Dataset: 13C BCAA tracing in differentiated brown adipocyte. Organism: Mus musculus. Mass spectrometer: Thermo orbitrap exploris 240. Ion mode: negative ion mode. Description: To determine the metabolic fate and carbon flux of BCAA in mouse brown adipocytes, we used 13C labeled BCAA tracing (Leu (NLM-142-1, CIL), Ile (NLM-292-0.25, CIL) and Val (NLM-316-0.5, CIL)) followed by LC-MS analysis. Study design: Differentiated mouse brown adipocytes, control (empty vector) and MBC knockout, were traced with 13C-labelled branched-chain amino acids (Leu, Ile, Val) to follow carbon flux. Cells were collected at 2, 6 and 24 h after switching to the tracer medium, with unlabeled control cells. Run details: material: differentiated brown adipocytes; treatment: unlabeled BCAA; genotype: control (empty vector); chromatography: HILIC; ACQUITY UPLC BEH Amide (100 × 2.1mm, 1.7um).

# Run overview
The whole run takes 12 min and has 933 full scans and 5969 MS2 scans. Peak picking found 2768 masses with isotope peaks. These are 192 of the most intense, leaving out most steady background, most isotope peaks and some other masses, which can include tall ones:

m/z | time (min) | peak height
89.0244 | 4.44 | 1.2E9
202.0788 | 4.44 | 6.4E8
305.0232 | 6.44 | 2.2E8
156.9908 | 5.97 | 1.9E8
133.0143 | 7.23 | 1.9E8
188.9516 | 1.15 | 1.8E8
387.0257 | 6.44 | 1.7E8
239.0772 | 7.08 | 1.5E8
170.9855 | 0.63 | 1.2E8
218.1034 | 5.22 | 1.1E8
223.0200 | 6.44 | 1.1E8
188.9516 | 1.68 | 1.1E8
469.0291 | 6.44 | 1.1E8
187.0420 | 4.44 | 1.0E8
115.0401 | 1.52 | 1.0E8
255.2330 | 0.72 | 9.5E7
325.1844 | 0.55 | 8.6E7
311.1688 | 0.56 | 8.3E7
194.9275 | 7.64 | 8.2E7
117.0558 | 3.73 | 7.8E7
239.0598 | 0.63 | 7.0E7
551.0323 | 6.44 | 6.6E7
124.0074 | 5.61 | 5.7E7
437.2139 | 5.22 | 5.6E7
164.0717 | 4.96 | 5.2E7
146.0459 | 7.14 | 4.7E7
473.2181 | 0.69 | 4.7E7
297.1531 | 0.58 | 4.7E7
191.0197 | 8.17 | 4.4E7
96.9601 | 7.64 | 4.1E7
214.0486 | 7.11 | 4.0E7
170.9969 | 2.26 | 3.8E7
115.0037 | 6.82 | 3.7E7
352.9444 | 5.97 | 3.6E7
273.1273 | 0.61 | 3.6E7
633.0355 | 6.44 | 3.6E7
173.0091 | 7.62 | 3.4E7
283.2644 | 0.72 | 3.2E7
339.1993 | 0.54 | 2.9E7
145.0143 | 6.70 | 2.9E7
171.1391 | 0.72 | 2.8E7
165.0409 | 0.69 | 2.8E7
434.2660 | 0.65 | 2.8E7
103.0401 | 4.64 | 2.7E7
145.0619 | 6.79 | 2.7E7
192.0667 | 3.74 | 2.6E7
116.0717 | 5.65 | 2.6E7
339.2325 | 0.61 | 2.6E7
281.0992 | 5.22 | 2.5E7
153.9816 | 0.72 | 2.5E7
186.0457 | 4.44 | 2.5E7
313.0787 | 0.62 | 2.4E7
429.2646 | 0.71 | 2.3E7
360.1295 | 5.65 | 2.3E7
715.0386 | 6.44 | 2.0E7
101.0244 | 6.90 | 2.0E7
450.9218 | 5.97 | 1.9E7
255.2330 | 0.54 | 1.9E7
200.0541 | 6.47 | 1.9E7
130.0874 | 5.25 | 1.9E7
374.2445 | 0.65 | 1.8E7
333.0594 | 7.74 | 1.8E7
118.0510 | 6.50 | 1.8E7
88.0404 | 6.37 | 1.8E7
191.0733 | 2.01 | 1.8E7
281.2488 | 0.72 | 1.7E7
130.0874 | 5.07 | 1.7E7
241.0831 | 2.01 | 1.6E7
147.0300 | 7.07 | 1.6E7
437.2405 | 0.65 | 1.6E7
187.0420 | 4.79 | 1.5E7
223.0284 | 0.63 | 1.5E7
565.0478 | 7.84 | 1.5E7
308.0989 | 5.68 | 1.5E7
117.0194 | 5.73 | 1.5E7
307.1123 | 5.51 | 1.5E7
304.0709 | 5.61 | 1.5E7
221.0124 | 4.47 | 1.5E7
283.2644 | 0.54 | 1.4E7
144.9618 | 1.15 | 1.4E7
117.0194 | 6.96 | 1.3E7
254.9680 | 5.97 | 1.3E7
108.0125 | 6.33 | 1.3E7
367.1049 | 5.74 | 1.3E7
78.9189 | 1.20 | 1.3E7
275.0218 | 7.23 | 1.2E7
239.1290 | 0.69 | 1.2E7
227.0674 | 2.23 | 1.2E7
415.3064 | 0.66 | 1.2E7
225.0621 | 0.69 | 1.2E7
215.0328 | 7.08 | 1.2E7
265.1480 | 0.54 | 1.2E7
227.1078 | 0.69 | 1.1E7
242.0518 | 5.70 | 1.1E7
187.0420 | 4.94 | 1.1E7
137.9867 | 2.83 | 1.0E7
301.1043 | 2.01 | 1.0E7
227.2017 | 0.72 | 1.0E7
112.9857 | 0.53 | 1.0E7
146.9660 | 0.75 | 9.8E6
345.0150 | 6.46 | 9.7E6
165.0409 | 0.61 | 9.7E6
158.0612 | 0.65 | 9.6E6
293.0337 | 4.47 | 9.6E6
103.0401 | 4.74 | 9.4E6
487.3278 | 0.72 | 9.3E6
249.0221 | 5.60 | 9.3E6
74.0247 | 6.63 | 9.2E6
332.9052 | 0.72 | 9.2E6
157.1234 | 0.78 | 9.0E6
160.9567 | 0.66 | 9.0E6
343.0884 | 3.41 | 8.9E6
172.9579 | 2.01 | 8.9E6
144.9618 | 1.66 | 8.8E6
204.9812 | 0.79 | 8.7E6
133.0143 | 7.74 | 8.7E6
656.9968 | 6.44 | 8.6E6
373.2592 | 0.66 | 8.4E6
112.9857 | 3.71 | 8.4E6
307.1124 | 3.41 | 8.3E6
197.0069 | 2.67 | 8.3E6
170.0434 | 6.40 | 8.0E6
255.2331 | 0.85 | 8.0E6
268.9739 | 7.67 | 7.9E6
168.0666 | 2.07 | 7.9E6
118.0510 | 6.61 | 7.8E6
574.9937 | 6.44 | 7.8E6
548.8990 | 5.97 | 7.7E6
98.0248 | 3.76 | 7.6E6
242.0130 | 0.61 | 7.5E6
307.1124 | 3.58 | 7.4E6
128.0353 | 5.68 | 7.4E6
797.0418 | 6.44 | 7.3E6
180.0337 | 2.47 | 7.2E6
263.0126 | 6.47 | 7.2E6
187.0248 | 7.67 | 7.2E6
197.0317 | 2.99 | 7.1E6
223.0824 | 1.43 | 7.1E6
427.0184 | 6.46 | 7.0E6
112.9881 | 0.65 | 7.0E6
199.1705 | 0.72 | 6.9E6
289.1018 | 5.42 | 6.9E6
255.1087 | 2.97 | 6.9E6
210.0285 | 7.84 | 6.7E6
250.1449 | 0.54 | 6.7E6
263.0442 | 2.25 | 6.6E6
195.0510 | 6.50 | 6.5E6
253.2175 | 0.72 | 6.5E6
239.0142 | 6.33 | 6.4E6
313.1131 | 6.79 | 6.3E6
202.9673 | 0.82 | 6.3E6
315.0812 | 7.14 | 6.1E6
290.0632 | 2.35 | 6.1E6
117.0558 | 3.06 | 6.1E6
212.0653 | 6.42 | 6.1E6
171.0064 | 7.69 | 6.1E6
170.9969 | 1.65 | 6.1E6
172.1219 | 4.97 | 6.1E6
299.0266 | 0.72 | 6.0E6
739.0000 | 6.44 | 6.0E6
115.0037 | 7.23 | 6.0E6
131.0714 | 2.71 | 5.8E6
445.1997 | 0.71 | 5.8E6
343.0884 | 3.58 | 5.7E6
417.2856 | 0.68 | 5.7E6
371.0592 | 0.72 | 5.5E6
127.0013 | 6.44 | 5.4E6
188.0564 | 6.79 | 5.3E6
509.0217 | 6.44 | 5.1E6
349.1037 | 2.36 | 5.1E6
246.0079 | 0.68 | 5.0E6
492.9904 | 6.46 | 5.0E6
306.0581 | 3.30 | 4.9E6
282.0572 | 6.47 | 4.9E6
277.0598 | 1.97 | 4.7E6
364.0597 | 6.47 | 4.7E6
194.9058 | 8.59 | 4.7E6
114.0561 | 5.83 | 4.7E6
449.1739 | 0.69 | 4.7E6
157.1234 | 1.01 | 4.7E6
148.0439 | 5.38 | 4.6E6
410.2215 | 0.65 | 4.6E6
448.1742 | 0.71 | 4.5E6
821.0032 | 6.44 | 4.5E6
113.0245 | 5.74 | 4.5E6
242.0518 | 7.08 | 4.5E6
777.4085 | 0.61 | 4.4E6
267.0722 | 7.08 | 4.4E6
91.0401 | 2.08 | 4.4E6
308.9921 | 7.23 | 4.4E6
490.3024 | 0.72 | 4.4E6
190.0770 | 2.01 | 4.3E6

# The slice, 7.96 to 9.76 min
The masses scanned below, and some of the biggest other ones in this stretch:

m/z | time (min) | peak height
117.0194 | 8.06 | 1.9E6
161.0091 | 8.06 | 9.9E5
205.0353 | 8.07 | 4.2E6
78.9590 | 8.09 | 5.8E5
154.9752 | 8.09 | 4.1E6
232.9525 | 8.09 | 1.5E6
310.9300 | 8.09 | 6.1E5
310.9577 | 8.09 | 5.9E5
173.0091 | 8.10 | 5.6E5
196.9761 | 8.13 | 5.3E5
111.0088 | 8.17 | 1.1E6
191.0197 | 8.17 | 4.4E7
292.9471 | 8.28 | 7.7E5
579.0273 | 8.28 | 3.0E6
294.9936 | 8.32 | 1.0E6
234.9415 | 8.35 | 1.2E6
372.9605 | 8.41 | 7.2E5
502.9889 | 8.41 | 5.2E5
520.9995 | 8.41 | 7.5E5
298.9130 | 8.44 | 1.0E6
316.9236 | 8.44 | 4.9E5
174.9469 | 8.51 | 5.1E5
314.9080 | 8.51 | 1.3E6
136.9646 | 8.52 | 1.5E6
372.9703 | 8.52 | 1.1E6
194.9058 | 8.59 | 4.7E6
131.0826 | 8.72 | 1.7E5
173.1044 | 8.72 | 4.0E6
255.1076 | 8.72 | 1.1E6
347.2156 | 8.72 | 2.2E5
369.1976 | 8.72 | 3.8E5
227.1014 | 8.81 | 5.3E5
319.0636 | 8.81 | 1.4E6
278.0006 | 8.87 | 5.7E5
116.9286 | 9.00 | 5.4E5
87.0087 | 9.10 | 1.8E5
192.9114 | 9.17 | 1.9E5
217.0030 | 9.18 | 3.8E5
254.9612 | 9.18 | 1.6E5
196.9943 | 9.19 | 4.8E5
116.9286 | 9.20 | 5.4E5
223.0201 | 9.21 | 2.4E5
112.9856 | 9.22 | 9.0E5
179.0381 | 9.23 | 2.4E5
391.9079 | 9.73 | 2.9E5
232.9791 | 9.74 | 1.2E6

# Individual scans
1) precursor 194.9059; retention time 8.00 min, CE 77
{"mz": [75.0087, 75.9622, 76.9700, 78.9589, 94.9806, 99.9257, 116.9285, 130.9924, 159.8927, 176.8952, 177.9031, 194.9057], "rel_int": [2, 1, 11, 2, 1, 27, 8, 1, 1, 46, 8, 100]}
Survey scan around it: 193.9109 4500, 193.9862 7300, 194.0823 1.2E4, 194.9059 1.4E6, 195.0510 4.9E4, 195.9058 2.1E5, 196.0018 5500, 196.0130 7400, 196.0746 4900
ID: Reads as inorganic or metal-containing ion. (p = 0.80)

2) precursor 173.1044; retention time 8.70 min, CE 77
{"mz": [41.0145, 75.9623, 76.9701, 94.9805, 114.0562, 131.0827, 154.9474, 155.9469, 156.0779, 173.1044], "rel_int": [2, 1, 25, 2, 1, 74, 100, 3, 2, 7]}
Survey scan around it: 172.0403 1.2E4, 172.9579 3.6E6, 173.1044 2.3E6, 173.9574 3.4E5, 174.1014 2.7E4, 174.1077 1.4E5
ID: Likely Arginine, NC(N)=NCCCC(N)C(=O)O (C6H14N4O2, [M-H]-). Some main peaks are unassigned, so the spectrum may be mixed. The spectrum may be mixed.

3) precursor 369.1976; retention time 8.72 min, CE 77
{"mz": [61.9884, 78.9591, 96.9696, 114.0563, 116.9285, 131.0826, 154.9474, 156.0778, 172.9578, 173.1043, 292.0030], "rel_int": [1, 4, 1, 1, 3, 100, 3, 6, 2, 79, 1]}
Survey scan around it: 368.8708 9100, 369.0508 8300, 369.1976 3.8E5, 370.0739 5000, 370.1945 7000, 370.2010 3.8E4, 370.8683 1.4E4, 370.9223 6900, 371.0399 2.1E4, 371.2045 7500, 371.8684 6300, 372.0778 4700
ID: Elutes with scan 2, and together they fit one molecule, C6H14N4O2, as [M-H]- there and [2M+Na-2H]- here. So this ion is probably C12H26N8NaO4-.
Assigned peaks:
- 173.1043 C6H13N4O2-
- 156.0778 C6H10N3O2-
- 131.0826 C5H11N2O2-

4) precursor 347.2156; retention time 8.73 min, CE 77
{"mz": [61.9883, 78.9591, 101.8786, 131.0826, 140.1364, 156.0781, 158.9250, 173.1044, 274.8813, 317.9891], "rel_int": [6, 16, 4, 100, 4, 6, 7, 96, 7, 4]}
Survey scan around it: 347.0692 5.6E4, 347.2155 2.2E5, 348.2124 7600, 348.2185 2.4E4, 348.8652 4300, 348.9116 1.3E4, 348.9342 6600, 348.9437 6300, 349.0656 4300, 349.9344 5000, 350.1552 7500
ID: Appears at about the same time as scan 2, and together they fit one molecule, C6H14N4O2, as [M-H]- there and [2M-H]- here. So this ion is probably C12H27N8O4-.
Assigned peaks:
- 173.1044 C6H13N4O2-
- 156.0781 C6H10N3O2-
- 131.0826 C5H11N2O2-

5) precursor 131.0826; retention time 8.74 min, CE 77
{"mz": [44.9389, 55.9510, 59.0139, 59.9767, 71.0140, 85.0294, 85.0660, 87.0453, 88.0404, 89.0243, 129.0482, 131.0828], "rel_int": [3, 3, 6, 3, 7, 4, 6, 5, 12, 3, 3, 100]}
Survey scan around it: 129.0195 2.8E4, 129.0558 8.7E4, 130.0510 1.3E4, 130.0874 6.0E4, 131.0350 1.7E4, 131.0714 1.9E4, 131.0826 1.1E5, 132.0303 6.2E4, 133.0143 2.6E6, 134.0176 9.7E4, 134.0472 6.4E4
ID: Composition C5H11N2O2-; not identified further. (p = 0.95).
Assigned peaks:
- 131.0828 C5H11N2O2- (precursor)
- 88.0404 C3H6NO2- loss of C2H5N
- 87.0453 C4H7O2- loss of CH4N2
- 85.0294 C4H5O2- loss of CH6N2
- 71.0140 C3H3O2- loss of C2H8N2
- 59.0139 C2H3O2- loss of C3H8N2

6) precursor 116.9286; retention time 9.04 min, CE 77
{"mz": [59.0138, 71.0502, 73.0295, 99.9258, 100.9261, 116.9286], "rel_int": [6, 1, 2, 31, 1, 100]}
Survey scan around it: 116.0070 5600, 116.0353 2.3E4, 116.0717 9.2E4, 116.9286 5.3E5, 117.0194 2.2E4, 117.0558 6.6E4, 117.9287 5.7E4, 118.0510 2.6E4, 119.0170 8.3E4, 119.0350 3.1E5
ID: No formula scored well. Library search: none.

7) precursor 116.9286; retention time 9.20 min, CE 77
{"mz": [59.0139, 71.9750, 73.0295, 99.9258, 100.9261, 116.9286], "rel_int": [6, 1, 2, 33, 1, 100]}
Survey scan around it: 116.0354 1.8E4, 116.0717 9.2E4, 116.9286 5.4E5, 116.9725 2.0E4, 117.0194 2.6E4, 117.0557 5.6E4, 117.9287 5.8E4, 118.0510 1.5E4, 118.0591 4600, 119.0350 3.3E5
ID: No formula scored well. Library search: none.

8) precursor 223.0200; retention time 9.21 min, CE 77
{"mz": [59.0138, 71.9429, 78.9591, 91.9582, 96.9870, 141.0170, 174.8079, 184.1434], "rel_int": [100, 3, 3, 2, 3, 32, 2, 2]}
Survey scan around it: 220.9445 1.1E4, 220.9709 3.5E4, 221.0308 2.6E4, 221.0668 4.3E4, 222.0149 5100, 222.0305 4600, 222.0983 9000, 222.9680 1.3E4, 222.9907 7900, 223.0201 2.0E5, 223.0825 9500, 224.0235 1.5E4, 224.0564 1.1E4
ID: Probably not a sample metabolite as such: salt cluster ion, C6H9O6Na2-. (p = 0.97)

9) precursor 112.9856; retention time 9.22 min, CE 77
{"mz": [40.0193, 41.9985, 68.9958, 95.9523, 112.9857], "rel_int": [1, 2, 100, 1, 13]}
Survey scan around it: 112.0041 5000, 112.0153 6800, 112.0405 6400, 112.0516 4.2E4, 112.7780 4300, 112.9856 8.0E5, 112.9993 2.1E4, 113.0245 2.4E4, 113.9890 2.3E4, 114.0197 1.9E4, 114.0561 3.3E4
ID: Likely Trifluoroacetic acid, O=C(O)C(F)(F)F (C2HF3O2, [M-H]-). (p = 0.82).
Structure candidates for C2HF3O2 [M-H]-, most likely first:
- Trifluoroacetic acid, O=C(O)C(F)(F)F 82%
- something else 18%
Assigned peaks:
- 112.9857 C2F3O2- (precursor)
- 68.9958 CF3- loss of CO2

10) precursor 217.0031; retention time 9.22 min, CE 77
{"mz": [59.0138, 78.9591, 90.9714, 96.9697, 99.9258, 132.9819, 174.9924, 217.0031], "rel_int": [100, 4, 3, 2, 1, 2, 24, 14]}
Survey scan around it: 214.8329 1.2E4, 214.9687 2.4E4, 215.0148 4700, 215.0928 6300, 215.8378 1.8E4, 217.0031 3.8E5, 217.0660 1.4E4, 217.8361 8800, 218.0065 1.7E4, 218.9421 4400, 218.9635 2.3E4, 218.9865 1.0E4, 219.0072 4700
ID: Neutral losses: C2H2O to 174.9924. By mass alone: 59.0138 C2H3O2-. Ranked ion formulas (unconfirmed): C4H11O6P2- 0.21. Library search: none.

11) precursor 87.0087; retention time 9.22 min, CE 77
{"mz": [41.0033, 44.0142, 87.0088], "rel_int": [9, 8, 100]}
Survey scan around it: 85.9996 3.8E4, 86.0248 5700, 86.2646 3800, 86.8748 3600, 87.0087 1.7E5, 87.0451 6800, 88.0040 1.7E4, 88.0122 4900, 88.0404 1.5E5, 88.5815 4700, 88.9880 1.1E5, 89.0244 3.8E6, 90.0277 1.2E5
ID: Composition C3H3O3-; not identified further. A better scan would help confirm this. (p = 0.98).
Assigned peaks:
- 87.0088 C3H3O3- (precursor)
- 41.0033 C2HO- loss of CH2O2

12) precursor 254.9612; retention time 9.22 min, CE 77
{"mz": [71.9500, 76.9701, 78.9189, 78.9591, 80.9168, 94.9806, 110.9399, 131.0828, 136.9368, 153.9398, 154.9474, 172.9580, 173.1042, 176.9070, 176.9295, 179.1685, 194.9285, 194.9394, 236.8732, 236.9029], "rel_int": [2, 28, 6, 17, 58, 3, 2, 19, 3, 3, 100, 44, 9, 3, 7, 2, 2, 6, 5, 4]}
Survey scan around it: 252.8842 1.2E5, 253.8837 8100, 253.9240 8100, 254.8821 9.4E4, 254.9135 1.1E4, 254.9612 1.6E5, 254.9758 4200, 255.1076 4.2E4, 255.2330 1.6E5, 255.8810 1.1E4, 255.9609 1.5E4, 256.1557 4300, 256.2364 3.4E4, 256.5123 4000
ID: Reads as inorganic or metal-containing ion. (p = 0.80) The spectrum may be mixed.

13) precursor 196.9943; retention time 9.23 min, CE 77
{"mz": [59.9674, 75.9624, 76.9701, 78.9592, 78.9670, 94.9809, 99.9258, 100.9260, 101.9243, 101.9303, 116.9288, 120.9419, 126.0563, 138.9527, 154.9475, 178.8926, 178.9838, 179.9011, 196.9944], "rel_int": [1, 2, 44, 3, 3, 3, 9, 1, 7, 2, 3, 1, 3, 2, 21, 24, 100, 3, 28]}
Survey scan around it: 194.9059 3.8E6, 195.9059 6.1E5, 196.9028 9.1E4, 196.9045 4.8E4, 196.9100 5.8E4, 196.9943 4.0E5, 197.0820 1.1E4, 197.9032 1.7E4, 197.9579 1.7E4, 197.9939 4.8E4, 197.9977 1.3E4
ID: Reads as inorganic or metal-containing ion. (p = 0.80)

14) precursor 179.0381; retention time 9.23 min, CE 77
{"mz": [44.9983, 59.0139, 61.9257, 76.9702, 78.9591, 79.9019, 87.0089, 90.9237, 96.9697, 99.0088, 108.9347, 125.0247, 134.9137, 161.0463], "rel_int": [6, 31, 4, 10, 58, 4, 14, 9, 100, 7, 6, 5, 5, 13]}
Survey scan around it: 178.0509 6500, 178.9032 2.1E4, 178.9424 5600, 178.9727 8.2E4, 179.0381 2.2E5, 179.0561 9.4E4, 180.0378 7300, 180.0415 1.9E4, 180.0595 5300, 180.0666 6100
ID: By mass alone: 87.0089 C3H3O3-, 59.0139 C2H3O2-. No formula scored well. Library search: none. The spectrum may be mixed.

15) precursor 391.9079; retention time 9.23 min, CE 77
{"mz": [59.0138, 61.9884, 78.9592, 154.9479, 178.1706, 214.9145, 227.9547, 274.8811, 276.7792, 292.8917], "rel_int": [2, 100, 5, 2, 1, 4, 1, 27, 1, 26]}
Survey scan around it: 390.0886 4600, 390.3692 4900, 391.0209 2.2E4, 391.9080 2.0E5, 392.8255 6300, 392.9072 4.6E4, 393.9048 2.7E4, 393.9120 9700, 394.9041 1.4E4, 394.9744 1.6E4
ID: Reads as inorganic or metal-containing ion. (p = 0.80)

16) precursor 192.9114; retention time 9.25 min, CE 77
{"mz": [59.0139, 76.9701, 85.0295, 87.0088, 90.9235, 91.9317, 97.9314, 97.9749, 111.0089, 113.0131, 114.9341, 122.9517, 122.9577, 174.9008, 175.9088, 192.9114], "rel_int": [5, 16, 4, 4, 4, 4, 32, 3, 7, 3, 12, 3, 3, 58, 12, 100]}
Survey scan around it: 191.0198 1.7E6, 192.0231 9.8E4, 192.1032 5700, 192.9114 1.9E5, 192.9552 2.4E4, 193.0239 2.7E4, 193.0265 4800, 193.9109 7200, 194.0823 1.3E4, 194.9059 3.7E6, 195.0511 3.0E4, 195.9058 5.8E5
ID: Reads as inorganic or metal-containing ion. (p = 0.80)

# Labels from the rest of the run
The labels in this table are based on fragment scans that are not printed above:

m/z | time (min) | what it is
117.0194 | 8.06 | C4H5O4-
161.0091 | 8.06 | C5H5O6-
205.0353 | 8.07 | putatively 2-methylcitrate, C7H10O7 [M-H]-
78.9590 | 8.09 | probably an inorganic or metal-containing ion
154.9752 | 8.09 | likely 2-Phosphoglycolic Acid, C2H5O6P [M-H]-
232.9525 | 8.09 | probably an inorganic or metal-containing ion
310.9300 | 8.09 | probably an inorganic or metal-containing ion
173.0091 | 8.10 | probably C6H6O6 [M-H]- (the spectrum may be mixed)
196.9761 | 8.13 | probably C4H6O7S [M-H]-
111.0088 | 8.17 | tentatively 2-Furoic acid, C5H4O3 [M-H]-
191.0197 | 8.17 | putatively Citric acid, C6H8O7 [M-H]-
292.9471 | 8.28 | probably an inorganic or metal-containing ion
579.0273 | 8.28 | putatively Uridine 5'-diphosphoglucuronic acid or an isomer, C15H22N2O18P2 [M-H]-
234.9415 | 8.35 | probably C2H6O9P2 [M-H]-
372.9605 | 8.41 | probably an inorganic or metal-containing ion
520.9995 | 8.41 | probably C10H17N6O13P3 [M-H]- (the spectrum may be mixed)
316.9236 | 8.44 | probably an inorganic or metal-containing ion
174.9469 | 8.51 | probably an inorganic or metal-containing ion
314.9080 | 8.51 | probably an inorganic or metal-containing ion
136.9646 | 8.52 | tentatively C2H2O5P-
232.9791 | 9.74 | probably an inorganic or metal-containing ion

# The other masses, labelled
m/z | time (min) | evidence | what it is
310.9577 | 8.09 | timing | probably [2M-H]- of the molecule that gives 154.9752 (likely 2-Phosphoglycolic Acid)
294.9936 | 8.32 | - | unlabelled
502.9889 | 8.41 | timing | probably [M-H-H2O]- of the molecule that gives 520.9995 (C10H17N6O13P3)
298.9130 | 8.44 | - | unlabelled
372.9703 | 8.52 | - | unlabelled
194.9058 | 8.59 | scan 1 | probably an inorganic or metal-containing ion
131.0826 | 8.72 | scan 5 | C5H11N2O2-
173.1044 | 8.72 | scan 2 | likely Arginine, C6H14N4O2 [M-H]- (the spectrum may be mixed)
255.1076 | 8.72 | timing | probably [M-H+CH3COONa]- of the molecule that gives 173.1044 (likely Arginine)
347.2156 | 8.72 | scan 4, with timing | probably [2M-H]- of the molecule that gives 173.1044 (likely Arginine)
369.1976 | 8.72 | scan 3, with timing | probably [2M+Na-2H]- of the molecule that gives 173.1044 (likely Arginine)
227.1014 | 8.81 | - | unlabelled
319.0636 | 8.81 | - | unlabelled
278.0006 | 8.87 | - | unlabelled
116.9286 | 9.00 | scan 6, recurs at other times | unlabelled (perhaps background, or a peak's tail)
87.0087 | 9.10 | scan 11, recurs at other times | probably C3H3O3- (perhaps background, or a peak's tail)
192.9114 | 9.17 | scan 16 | probably an inorganic or metal-containing ion
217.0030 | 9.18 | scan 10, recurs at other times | unlabelled (perhaps background, or a peak's tail)
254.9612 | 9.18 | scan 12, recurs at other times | probably an inorganic or metal-containing ion (perhaps background, or a peak's tail)
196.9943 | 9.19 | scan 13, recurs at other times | probably an inorganic or metal-containing ion (perhaps background, or a peak's tail)
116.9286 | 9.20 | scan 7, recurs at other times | unlabelled (perhaps background, or a peak's tail)
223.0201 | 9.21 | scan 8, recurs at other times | probably a salt cluster ion (perhaps background, or a peak's tail)
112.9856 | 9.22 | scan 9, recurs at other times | likely Trifluoroacetic acid, C2HF3O2 [M-H]-, usually a lab contaminant (perhaps background, or a peak's tail)
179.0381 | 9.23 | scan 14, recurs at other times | unlabelled (perhaps background, or a peak's tail)
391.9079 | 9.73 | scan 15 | probably an inorganic or metal-containing ion

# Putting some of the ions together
- At 8.09 min, 2 masses probably come from one molecule, likely 2-Phosphoglycolic Acid (C2H5O6P): 154.9752 [M-H]- and 310.9577 [2M-H]-.
- At 8.41 min, 2 masses probably come from one molecule, C10H17N6O13P3: 520.9995 [M-H]- and 502.9889 [M-H-H2O]-.
- At 8.72 min, 4 masses probably come from one molecule, likely Arginine (C6H14N4O2): 173.1044 [M-H]-, 255.1076 [M-H+CH3COONa]-, 347.2156 [2M-H]- and 369.1976 [2M+Na-2H]-.